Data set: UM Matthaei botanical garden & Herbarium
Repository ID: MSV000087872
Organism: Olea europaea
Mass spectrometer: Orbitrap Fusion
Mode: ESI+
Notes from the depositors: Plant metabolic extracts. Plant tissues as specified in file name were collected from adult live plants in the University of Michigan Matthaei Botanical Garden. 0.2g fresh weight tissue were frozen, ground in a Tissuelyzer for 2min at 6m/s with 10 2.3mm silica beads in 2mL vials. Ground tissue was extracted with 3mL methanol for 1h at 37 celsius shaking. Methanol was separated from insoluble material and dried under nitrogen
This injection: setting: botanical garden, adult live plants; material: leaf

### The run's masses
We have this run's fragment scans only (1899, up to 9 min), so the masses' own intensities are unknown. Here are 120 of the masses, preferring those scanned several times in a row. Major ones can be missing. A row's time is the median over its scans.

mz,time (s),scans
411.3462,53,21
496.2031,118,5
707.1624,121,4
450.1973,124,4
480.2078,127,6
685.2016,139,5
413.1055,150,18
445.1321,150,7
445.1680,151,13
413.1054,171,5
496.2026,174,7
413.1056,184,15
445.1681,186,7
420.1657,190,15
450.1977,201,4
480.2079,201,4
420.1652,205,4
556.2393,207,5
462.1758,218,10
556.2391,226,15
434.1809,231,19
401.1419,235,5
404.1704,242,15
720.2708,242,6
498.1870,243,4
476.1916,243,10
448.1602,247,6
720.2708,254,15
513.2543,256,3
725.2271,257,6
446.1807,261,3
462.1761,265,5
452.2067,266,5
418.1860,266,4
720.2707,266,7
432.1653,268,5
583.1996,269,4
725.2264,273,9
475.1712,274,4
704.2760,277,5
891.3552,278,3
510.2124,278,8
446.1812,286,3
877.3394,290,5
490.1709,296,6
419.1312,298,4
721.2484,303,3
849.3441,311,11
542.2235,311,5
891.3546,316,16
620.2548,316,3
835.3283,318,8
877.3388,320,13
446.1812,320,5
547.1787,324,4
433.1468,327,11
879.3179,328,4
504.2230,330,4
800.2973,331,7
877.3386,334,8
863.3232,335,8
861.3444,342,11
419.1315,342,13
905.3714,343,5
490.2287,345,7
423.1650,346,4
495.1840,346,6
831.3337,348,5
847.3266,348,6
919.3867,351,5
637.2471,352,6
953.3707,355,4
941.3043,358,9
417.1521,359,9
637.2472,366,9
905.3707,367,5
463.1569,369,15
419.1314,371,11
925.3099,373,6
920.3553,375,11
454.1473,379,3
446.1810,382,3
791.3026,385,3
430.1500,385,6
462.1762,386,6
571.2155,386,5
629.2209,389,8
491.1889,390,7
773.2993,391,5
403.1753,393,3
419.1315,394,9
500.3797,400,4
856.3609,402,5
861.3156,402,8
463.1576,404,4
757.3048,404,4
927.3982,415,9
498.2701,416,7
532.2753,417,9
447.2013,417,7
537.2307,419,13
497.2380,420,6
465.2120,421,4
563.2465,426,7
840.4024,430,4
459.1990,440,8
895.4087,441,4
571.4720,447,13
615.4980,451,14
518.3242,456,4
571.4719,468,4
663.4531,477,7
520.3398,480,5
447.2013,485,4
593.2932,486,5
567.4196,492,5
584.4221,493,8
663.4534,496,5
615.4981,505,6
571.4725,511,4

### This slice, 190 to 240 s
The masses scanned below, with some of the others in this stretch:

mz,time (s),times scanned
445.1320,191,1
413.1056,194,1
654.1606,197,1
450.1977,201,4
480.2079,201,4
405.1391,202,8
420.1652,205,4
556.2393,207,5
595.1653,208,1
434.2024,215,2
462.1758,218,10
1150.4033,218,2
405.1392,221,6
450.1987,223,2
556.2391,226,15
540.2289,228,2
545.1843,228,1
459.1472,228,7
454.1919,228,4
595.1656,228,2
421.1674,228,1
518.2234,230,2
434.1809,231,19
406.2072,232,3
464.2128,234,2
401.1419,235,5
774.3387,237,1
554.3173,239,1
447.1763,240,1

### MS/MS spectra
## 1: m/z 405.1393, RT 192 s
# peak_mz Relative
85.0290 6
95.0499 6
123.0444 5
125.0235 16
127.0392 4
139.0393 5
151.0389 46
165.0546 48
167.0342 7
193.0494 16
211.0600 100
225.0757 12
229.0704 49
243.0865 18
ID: Likely Kingiside, COC(=O)C1=COC(OC2OC(CO)C(O)C(O)C2O)C2C(C)OC(=O)CC12 or a close isomer (C17H24O11, [M+H]+).
Peaks:
  m/z 85.0290 C4H5O2+
  m/z 95.0499 C6H7O+
  m/z 123.0444 C7H7O2+
  m/z 125.0235 C6H5O3+
  m/z 127.0392 C6H7O3+
  m/z 139.0393 C7H7O3+
  m/z 151.0389 C8H7O3+
  m/z 165.0546 C9H9O3+
  m/z 167.0342 C8H7O4+
  m/z 193.0494 C10H9O4+
  m/z 211.0600 C10H11O5+
  m/z 225.0757 C11H13O5+
  m/z 229.0704 C10H13O6+
  m/z 243.0865 C11H15O6+

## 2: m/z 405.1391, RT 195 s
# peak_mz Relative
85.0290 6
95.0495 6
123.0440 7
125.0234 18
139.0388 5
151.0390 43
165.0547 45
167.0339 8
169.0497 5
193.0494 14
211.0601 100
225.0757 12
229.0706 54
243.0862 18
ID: Likely Kingiside, COC(=O)C1=COC(OC2OC(CO)C(O)C(O)C2O)C2C(C)OC(=O)CC12 or a close isomer (C17H24O11, [M+H]+).
Peaks:
  m/z 85.0290 C4H5O2+
  m/z 95.0495 C6H7O+
  m/z 123.0440 C7H7O2+
  m/z 125.0234 C6H5O3+
  m/z 139.0388 C7H7O3+
  m/z 151.0390 C8H7O3+
  m/z 165.0547 C9H9O3+
  m/z 167.0339 C8H7O4+
  m/z 169.0497 C8H9O4+
  m/z 193.0494 C10H9O4+
  m/z 211.0601 C10H11O5+
  m/z 225.0757 C11H13O5+
  m/z 229.0706 C10H13O6+
  m/z 243.0862 C11H15O6+

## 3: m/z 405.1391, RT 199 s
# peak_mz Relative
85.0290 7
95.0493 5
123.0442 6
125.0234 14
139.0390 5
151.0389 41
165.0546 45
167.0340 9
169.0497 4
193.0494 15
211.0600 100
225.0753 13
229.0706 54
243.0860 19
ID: Tentatively Kingiside, COC(=O)C1=COC(OC2OC(CO)C(O)C(O)C2O)C2C(C)OC(=O)CC12 or a related isomer (C17H24O11, [M+H]+).
Peaks:
  m/z 85.0290 C4H5O2+
  m/z 95.0493 C6H7O+
  m/z 123.0442 C7H7O2+
  m/z 125.0234 C6H5O3+
  m/z 139.0390 C7H7O3+
  m/z 151.0389 C8H7O3+
  m/z 165.0546 C9H9O3+
  m/z 167.0340 C8H7O4+
  m/z 193.0494 C10H9O4+
  m/z 211.0600 C10H11O5+
  m/z 225.0753 C11H13O5+
  m/z 229.0706 C10H13O6+
  m/z 243.0860 C11H15O6+

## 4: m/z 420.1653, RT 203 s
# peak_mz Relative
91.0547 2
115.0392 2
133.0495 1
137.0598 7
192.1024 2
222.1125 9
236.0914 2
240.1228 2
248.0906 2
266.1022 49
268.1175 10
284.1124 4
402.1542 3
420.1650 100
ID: C21H26NO8+; most likely C21H25NO8 as [M+H]+. No structure assigned.
Peaks:
  m/z 192.1024 C11H14NO2+
  m/z 222.1125 C12H16NO3+
  m/z 236.0914 C12H14NO4+
  m/z 240.1228 C12H18NO4+
  m/z 266.1022 C13H16NO5+
  m/z 268.1175 C13H18NO5+
  m/z 284.1124 C13H18NO6+
  m/z 402.1542 C21H24NO7+ (loss of H2O)
  m/z 420.1650 C21H26NO8+ precursor

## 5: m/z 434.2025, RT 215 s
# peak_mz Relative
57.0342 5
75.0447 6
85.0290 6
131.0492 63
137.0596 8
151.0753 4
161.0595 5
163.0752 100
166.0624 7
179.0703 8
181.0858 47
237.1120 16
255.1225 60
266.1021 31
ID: Tentatively COc1cc(C=CCO)ccc1OC(CO)COC1OC(CO)C(O)C(O)C1O or a related isomer (C19H28O10, [M+NH4]+).
Possible structures for C19H28O10 [M+NH4]+ (probability):
  COc1cc(C=CCO)ccc1OC(CO)COC1OC(CO)C(O)C(O)C1O 0.28
  COc1cc(C=CCOC(CO)COC2OC(CO)C(O)C(O)C2O)ccc1O 0.13
  other 0.59
Peaks:
  m/z 57.0342 C3H5O+
  m/z 75.0447 C3H7O2+
  m/z 85.0290 C4H5O2+
  m/z 131.0492 C9H7O+
  m/z 151.0753 C9H11O2+
  m/z 161.0595 C10H9O2+
  m/z 163.0752 C10H11O2+
  m/z 179.0703 C10H11O3+
  m/z 181.0858 C10H13O3+
  m/z 237.1120 C13H17O4+
  m/z 255.1225 C13H19O5+

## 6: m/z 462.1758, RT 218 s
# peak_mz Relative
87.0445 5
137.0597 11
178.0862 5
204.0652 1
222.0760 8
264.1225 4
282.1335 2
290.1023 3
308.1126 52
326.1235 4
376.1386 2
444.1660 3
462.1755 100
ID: Composition C23H28NO9+; not identified further.
Peaks:
  m/z 87.0445 C4H7O2+
  m/z 178.0862 C10H12NO2+
  m/z 222.0760 C11H12NO4+
  m/z 264.1225 C14H18NO4+
  m/z 290.1023 C15H16NO5+
  m/z 308.1126 C15H18NO6+
  m/z 326.1235 C15H20NO7+
  m/z 376.1386 C19H22NO7+ (loss of C4H6O2)
  m/z 444.1660 C23H26NO8+ (loss of H2O)
  m/z 462.1755 C23H28NO9+ precursor

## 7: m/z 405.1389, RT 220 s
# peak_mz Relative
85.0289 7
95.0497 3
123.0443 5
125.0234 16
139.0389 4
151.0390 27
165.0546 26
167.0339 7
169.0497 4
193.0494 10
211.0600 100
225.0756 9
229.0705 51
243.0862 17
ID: Likely Kingiside, COC(=O)C1=COC(OC2OC(CO)C(O)C(O)C2O)C2C(C)OC(=O)CC12 or a close isomer (C17H24O11, [M+H]+).
Peaks:
  m/z 85.0289 C4H5O2+
  m/z 123.0443 C7H7O2+
  m/z 125.0234 C6H5O3+
  m/z 139.0389 C7H7O3+
  m/z 151.0390 C8H7O3+
  m/z 165.0546 C9H9O3+
  m/z 167.0339 C8H7O4+
  m/z 193.0494 C10H9O4+
  m/z 211.0600 C10H11O5+
  m/z 225.0756 C11H13O5+
  m/z 229.0705 C10H13O6+
  m/z 243.0862 C11H15O6+

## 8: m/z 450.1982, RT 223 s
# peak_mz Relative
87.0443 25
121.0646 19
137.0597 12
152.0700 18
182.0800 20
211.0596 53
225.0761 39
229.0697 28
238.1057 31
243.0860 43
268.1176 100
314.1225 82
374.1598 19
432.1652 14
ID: Ion formula probably C19H32NO11+. A better scan would help confirm this.
Peaks:
  m/z 87.0443 C4H7O2+
  m/z 121.0646 C8H9O+
  m/z 152.0700 C8H10NO2+
  m/z 211.0596 C10H11O5+
  m/z 225.0761 C11H13O5+
  m/z 229.0697 C10H13O6+
  m/z 243.0860 C11H15O6+
  m/z 268.1176 C13H18NO5+
  m/z 314.1225 C14H20NO7+

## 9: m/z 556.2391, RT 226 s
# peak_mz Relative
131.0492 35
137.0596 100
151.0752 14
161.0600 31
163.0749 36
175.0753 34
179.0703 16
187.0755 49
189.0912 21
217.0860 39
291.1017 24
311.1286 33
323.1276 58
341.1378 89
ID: [M+NH4]+ of C26H34O12: COc1cc(C(O)C2COC(c3ccc(OC4OC(CO)C(O)C(O)C4O)c(OC)c3)C2CO)ccc1O, or an isomer much like it.
Possible structures for C26H34O12 [M+NH4]+ (probability):
  olivil 4-O-glucopyranoside, COc1cc(CC2(O)COC(c3ccc(OC4OC(CO)C(O)C(O)C4O)c(OC)c3)C2CO)ccc1O 0.08
  COc1cc(C(O)C2COC(c3ccc(OC4OC(CO)C(O)C(O)C4O)c(OC)c3)C2CO)ccc1O 0.08
  Olivil 4'-O-glucoside, COc1cc(C2OCC(O)(Cc3ccc(OC4OC(CO)C(O)C(O)C4O)c(OC)c3)C2CO)ccc1O 0.06
  COc1cc2c(cc1O)CC(O)(CO)C(CO)C2c1ccc(OC2OC(CO)C(O)C(O)C2O)c(OC)c1 0.05
  Tanegoside (Not validated), COc1cc(C2OCC(C(OC3OC(CO)C(O)C(O)C3O)c3ccc(O)c(OC)c3)C2CO)ccc1O 0.04
  other 0.69
Peaks:
  m/z 131.0492 C9H7O+
  m/z 151.0752 C9H11O2+
  m/z 161.0600 C10H9O2+
  m/z 163.0749 C10H11O2+
  m/z 175.0753 C11H11O2+
  m/z 179.0703 C10H11O3+
  m/z 187.0755 C12H11O2+
  m/z 189.0912 C12H13O2+
  m/z 217.0860 C13H13O3+
  m/z 291.1017 C19H15O3+

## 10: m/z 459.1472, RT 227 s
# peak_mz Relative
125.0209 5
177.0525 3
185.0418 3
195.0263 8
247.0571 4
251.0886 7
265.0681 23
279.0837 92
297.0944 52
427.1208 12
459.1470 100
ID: C18H28NaO12+; most likely C18H28O12 as [M+Na]+. No structure assigned.
Peaks:
  m/z 125.0209 C4H6NaO3+
  m/z 195.0263 C7H8NaO5+
  m/z 247.0571 C11H12NaO5+
  m/z 251.0886 C11H16NaO5+
  m/z 265.0681 C11H14NaO6+
  m/z 279.0837 C12H16NaO6+
  m/z 297.0944 C12H18NaO7+
  m/z 427.1208 C17H24NaO11+ (loss of CH4O)
  m/z 459.1470 C18H28NaO12+ precursor

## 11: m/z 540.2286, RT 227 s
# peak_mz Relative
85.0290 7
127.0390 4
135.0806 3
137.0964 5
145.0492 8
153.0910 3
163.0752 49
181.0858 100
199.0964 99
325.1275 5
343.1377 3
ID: C22H38NO14+; most likely C22H34O14 as [M+NH4]+. No structure assigned. Likely class: Prenol lipids.
Possible structures for C22H34O14 [M+NH4]+ (probability):
  CC1CCC2C(C(=O)OC3OC(CO)C(O)C(O)C3O)=COC(OC3OC(CO)C(O)C(O)C3O)C12 0.17
  CC1CCC2C(C(=O)O)=COC(OC3OC(COC4OC(CO)C(O)C(O)C4O)C(O)C(O)C3O)C12 0.11
  other 0.72
Peaks:
  m/z 85.0290 C4H5O2+
  m/z 137.0964 C9H13O+
  m/z 145.0492 C6H9O4+
  m/z 163.0752 C10H11O2+
  m/z 181.0858 C10H13O3+
  m/z 199.0964 C10H15O4+

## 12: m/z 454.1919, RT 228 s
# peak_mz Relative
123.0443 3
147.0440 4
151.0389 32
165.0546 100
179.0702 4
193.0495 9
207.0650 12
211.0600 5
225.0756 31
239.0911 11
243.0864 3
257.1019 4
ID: C18H32NO12+; most likely C18H28O12 as [M+NH4]+. No structure assigned.
Possible structures for C18H28O12 [M+NH4]+ (probability):
  Alpigenoside, COC(=O)CC1C(C(=O)OC)=COC(OC2OC(CO)C(O)C(O)C2O)C1C(C)O 0.15
  COC1OC(OC2OC(CO)C(O)C(O)C2O)C2C(=C1OC(C)=O)CC(O)C2(C)O 0.07
  other 0.78
Peaks:
  m/z 147.0440 C9H7O2+
  m/z 151.0389 C8H7O3+
  m/z 165.0546 C9H9O3+
  m/z 193.0495 C10H9O4+
  m/z 207.0650 C11H11O4+
  m/z 211.0600 C10H11O5+
  m/z 225.0756 C11H13O5+
  m/z 239.0911 C12H15O5+
  m/z 257.1019 C12H17O6+

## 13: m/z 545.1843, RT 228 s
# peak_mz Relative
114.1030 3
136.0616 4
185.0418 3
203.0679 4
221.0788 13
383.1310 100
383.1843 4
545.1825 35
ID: Elutes with scan 11, and the two masses fit one molecule, C22H34O14, as [M+NH4]+ there and [M+Na]+ here. The ion is then C22H34NaO14+.
Possible structures for C22H34O14 [M+Na]+ (probability):
  CC1CCC2C(C(=O)OC3OC(CO)C(O)C(O)C3O)=COC(OC3OC(CO)C(O)C(O)C3O)C12 0.10
  other 0.90
Peaks:
  m/z 203.0679 C10H12NaO3+
  m/z 221.0788 C10H14NaO4+
  m/z 383.1310 C16H24NaO9+
  m/z 545.1825 C22H34NaO14+ precursor

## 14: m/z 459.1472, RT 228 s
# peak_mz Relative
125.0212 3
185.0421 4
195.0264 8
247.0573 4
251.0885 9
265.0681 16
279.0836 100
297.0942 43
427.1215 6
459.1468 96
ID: C18H28NaO12+; most likely C18H28O12 as [M+Na]+. No structure assigned.
Peaks:
  m/z 195.0264 C7H8NaO5+
  m/z 247.0573 C11H12NaO5+
  m/z 251.0885 C11H16NaO5+
  m/z 265.0681 C11H14NaO6+
  m/z 279.0836 C12H16NaO6+
  m/z 297.0942 C12H18NaO7+
  m/z 427.1215 C17H24NaO11+ (loss of CH4O)
  m/z 459.1468 C18H28NaO12+ precursor

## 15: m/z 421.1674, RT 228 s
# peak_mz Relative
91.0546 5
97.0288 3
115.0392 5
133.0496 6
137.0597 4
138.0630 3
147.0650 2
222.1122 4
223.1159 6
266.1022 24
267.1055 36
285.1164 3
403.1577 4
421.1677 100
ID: Ion formula probably C16H30NaO11+. May be an in-source fragment.

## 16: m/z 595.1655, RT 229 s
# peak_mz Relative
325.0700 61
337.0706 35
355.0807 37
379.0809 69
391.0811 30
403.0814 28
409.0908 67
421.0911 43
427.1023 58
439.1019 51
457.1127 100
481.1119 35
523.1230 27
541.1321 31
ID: Level 2: Vicenin 2 | C27H30O15 | [M+H]+ | OC1C(CO)OC(c2c(O)c(C3OC(CO)C(O)C(O)C3O)c3oc(-c4ccc(O)cc4)cc(=O)c3c2O)C(O)C1O.
Peaks:
  m/z 325.0700 C18H13O6+
  m/z 337.0706 C19H13O6+
  m/z 355.0807 C19H15O7+
  m/z 427.1023 C22H19O9+
  m/z 457.1127 C23H21O10+
  m/z 481.1119 C25H21O10+
  m/z 523.1230 C27H23O11+

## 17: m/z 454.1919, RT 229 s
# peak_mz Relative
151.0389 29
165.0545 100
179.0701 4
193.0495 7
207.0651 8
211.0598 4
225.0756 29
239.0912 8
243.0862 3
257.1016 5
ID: C18H32NO12+; most likely C18H28O12 as [M+NH4]+. No structure assigned. Likely class: Prenol lipids.
Possible structures for C18H28O12 [M+NH4]+ (probability):
  Alpigenoside, COC(=O)CC1C(C(=O)OC)=COC(OC2OC(CO)C(O)C(O)C2O)C1C(C)O 0.15
  COC1OC(OC2OC(CO)C(O)C(O)C2O)C2C(=C1OC(C)=O)CC(O)C2(C)O 0.07
  other 0.78
Peaks:
  m/z 151.0389 C8H7O3+
  m/z 165.0545 C9H9O3+
  m/z 193.0495 C10H9O4+
  m/z 207.0651 C11H11O4+
  m/z 211.0598 C10H11O5+
  m/z 225.0756 C11H13O5+
  m/z 239.0912 C12H15O5+
  m/z 257.1016 C12H17O6+

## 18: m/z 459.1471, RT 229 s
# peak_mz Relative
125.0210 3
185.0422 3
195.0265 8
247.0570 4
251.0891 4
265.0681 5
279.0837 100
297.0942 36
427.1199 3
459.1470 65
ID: C18H28NaO12+; most likely C18H28O12 as [M+Na]+. No structure assigned.
Possible structures for C18H28O12 [M+Na]+ (probability):
  COC1OC(OC2OC(CO)C(O)C(O)C2O)C2C(=C1OC(C)=O)CC(O)C2(C)O 0.09
  C=CC1C(OC2OC(CO)C(O)C(O)C2O)OC=C(C(=O)OC)C1(O)C(OC)OC (in silico) 0.04
  other 0.87
Peaks:
  m/z 195.0265 C7H8NaO5+
  m/z 247.0570 C11H12NaO5+
  m/z 251.0891 C11H16NaO5+
  m/z 265.0681 C11H14NaO6+
  m/z 279.0837 C12H16NaO6+
  m/z 297.0942 C12H18NaO7+
  m/z 459.1470 C18H28NaO12+ precursor

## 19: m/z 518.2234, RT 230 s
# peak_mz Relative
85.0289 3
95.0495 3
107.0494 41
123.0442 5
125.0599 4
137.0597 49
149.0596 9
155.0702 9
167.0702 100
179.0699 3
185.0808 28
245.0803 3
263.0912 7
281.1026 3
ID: C23H36NO12+; most likely C23H32O12 as [M+NH4]+. No structure assigned.
Peaks:
  m/z 107.0494 C7H7O+
  m/z 123.0442 C7H7O2+
  m/z 149.0596 C9H9O2+
  m/z 155.0702 C8H11O3+
  m/z 167.0702 C9H11O3+
  m/z 185.0808 C9H13O4+
  m/z 263.0912 C14H15O5+

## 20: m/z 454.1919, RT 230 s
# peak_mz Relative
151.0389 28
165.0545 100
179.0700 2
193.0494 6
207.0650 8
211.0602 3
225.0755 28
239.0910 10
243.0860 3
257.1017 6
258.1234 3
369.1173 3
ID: C18H32NO12+; most likely C18H28O12 as [M+NH4]+. No structure assigned.
Possible structures for C18H28O12 [M+NH4]+ (probability):
  Alpigenoside, COC(=O)CC1C(C(=O)OC)=COC(OC2OC(CO)C(O)C(O)C2O)C1C(C)O 0.15
  COC1OC(OC2OC(CO)C(O)C(O)C2O)C2C(=C1OC(C)=O)CC(O)C2(C)O 0.07
  other 0.78
Peaks:
  m/z 151.0389 C8H7O3+
  m/z 165.0545 C9H9O3+
  m/z 193.0494 C10H9O4+
  m/z 207.0650 C11H11O4+
  m/z 225.0755 C11H13O5+
  m/z 239.0910 C12H15O5+
  m/z 257.1017 C12H17O6+

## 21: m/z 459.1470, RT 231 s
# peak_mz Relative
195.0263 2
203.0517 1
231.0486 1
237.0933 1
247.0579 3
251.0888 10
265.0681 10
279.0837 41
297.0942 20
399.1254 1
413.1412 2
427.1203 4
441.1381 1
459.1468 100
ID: C18H28NaO12+; most likely C18H28O12 as [M+Na]+. No structure assigned.
Peaks:
  m/z 195.0263 C7H8NaO5+
  m/z 247.0579 C11H12NaO5+
  m/z 251.0888 C11H16NaO5+
  m/z 265.0681 C11H14NaO6+
  m/z 279.0837 C12H16NaO6+
  m/z 297.0942 C12H18NaO7+
  m/z 413.1412 C17H26NaO10+ (loss of CH2O2)
  m/z 427.1203 C17H24NaO11+ (loss of CH4O)
  m/z 459.1468 C18H28NaO12+ precursor

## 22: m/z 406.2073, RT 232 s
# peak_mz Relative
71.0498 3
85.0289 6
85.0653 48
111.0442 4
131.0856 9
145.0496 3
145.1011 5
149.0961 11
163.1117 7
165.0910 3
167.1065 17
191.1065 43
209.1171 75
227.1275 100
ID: C18H28O9, seen as [M+NH4]+. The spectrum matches 12:4+3O fatty acyl hexoside, O=C(O)CC1CCC(=O)C1CC=CCCOC1OC(CO)C(O)C(O)C1O (MSI level 2). No standard was run, so an isomer is possible.
Peaks:
  m/z 71.0498 C4H7O+
  m/z 85.0289 C4H5O2+
  m/z 85.0653 C5H9O+
  m/z 111.0442 C6H7O2+
  m/z 131.0856 C10H11+
  m/z 145.0496 C6H9O4+
  m/z 145.1011 C11H13+
  m/z 149.0961 C10H13O+
  m/z 163.1117 C11H15O+
  m/z 165.0910 C10H13O2+
  m/z 167.1065 C10H15O2+
  m/z 191.1065 C12H15O2+
  m/z 209.1171 C12H17O3+
  m/z 227.1275 C12H19O4+

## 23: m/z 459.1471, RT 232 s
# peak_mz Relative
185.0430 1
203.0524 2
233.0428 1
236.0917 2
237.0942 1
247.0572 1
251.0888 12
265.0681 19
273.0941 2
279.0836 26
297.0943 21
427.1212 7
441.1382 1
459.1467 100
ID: C18H28NaO12+; most likely C18H28O12 as [M+Na]+. No structure assigned.
Peaks:
  m/z 185.0430 C6H10NaO5+
  m/z 203.0524 C6H12NaO6+
  m/z 233.0428 C10H10NaO5+
  m/z 247.0572 C11H12NaO5+
  m/z 251.0888 C11H16NaO5+
  m/z 265.0681 C11H14NaO6+
  m/z 273.0941 C10H18NaO7+
  m/z 279.0836 C12H16NaO6+
  m/z 297.0943 C12H18NaO7+
  m/z 427.1212 C17H24NaO11+ (loss of CH4O)
  m/z 459.1467 C18H28NaO12+ precursor

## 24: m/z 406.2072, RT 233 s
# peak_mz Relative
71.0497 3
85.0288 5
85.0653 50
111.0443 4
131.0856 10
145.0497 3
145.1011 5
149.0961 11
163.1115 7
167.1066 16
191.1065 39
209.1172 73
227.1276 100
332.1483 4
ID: Level 2: 12:4+3O fatty acyl hexoside | C18H28O9 | [M+NH4]+ | O=C(O)CC1CCC(=O)C1CC=CCCOC1OC(CO)C(O)C(O)C1O Stereochemistry is not determined.
Peaks:
  m/z 71.0497 C4H7O+
  m/z 85.0288 C4H5O2+
  m/z 85.0653 C5H9O+
  m/z 111.0443 C6H7O2+
  m/z 131.0856 C10H11+
  m/z 145.0497 C6H9O4+
  m/z 145.1011 C11H13+
  m/z 149.0961 C10H13O+
  m/z 163.1115 C11H15O+
  m/z 167.1066 C10H15O2+
  m/z 191.1065 C12H15O2+
  m/z 209.1172 C12H17O3+
  m/z 227.1276 C12H19O4+

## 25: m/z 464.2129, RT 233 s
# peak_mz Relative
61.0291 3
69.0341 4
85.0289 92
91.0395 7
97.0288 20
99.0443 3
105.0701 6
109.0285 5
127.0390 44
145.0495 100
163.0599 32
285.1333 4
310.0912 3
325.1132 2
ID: C20H34NO11+; most likely C20H30O11 as [M+NH4]+. No structure assigned. Likely class: Organooxygen compounds.
Possible structures for C20H30O11 [M+NH4]+ (probability):
  OCC1OC(OCC2OC(OCCc3ccccc3)C(O)C(O)C2O)C(O)C(O)C1O 0.13
  Phenethyl sophoroside, OCC1OC(OC2C(OCCc3ccccc3)OC(CO)C(O)C2O)C(O)C(O)C1O 0.07
  other 0.80
Peaks:
  m/z 69.0341 C4H5O+
  m/z 85.0289 C4H5O2+
  m/z 91.0395 C3H7O3+
  m/z 97.0288 C5H5O2+
  m/z 105.0701 C8H9+
  m/z 109.0285 C6H5O2+
  m/z 127.0390 C6H7O3+
  m/z 145.0495 C6H9O4+
  m/z 163.0599 C6H11O5+
  m/z 285.1333 C14H21O6+

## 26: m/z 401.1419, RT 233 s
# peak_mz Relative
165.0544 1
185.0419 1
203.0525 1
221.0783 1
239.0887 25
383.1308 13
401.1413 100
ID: C16H26NaO10+; most likely C16H26O10 as [M+Na]+. No structure assigned.
Peaks:
  m/z 165.0544 C9H9O3+
  m/z 185.0419 C6H10NaO5+
  m/z 221.0783 C10H14NaO4+
  m/z 239.0887 C10H16NaO5+
  m/z 383.1308 C16H24NaO9+ (loss of H2O)
  m/z 401.1413 C16H26NaO10+ precursor

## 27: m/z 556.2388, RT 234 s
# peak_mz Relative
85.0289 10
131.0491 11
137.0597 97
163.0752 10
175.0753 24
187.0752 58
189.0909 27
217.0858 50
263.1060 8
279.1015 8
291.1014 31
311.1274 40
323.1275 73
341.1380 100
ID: Composition C26H38NO12+; not identified further. Likely class: Lignan glycosides.
Peaks:
  m/z 85.0289 C4H5O2+
  m/z 131.0491 C9H7O+
  m/z 163.0752 C10H11O2+
  m/z 175.0753 C11H11O2+
  m/z 187.0752 C12H11O2+
  m/z 189.0909 C12H13O2+
  m/z 217.0858 C13H13O3+
  m/z 263.1060 C18H15O2+
  m/z 279.1015 C18H15O3+
  m/z 291.1014 C19H15O3+

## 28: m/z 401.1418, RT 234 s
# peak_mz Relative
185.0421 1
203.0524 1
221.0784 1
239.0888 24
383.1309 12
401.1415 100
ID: C16H26NaO10+; most likely C16H26O10 as [M+Na]+. No structure assigned.
Peaks:
  m/z 185.0421 C6H10NaO5+
  m/z 203.0524 C6H12NaO6+
  m/z 221.0784 C10H14NaO4+
  m/z 239.0888 C10H16NaO5+
  m/z 383.1309 C16H24NaO9+ (loss of H2O)
  m/z 401.1415 C16H26NaO10+ precursor

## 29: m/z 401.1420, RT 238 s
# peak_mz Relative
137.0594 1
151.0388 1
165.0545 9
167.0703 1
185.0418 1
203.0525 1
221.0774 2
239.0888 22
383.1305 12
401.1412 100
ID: C16H26NaO10+; most likely C16H26O10 as [M+Na]+. No structure assigned.
Peaks:
  m/z 165.0545 C9H9O3+
  m/z 185.0418 C6H10NaO5+
  m/z 203.0525 C6H12NaO6+
  m/z 239.0888 C10H16NaO5+
  m/z 383.1305 C16H24NaO9+ (loss of H2O)
  m/z 401.1412 C16H26NaO10+ precursor

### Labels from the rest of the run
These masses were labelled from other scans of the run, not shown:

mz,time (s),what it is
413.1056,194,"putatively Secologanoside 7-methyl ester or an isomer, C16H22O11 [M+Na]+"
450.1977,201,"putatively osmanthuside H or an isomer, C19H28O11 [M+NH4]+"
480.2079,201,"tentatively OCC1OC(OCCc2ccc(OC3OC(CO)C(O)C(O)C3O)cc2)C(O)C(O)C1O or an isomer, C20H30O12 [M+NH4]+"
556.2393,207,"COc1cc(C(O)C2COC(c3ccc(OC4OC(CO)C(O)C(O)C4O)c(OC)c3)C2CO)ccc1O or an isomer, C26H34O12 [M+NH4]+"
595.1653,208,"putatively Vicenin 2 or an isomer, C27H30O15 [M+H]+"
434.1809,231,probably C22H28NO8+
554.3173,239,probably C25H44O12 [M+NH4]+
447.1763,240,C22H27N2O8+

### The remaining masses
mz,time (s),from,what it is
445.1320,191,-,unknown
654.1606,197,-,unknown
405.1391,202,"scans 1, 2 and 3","likely Kingiside or an isomer, C17H24O11 [M+H]+"
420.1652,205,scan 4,probably C21H25NO8 [M+H]+
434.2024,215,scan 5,"tentatively COc1cc(C=CCO)ccc1OC(CO)COC1OC(CO)C(O)C(O)C1O or an isomer, C19H28O10 [M+NH4]+"
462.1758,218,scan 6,C23H28NO9+
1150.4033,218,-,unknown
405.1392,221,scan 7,"likely Kingiside or an isomer, C17H24O11 [M+H]+"
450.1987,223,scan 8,tentatively C19H32NO11+
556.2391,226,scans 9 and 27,"COc1cc(C(O)C2COC(c3ccc(OC4OC(CO)C(O)C(O)C4O)c(OC)c3)C2CO)ccc1O or an isomer, C26H34O12 [M+NH4]+"
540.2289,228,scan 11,probably C22H34O14 [M+NH4]+
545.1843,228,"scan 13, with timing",probably [M+Na]+ of the molecule that gives 540.2289 (C22H34O14)
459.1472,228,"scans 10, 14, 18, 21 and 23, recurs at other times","probably C18H28O12 [M+Na]+ (perhaps background, or a peak's tail)"
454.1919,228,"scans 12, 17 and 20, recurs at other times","probably C18H28O12 [M+NH4]+ (perhaps background, or a peak's tail)"
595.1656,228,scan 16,"putatively Vicenin 2, C27H30O15 [M+H]+"
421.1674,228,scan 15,tentatively C16H30NaO11+
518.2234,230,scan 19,probably C23H32O12 [M+NH4]+
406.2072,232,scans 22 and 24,"putatively 12:4+3O fatty acyl hexoside or an isomer, C18H28O9 [M+NH4]+"
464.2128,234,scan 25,probably C20H30O11 [M+NH4]+
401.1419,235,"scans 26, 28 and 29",probably C16H26O10 [M+Na]+
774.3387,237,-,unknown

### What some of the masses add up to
- At 228 s, 2 masses probably come from one molecule, C22H34O14: 540.2289 [M+NH4]+ and 545.1843 [M+Na]+.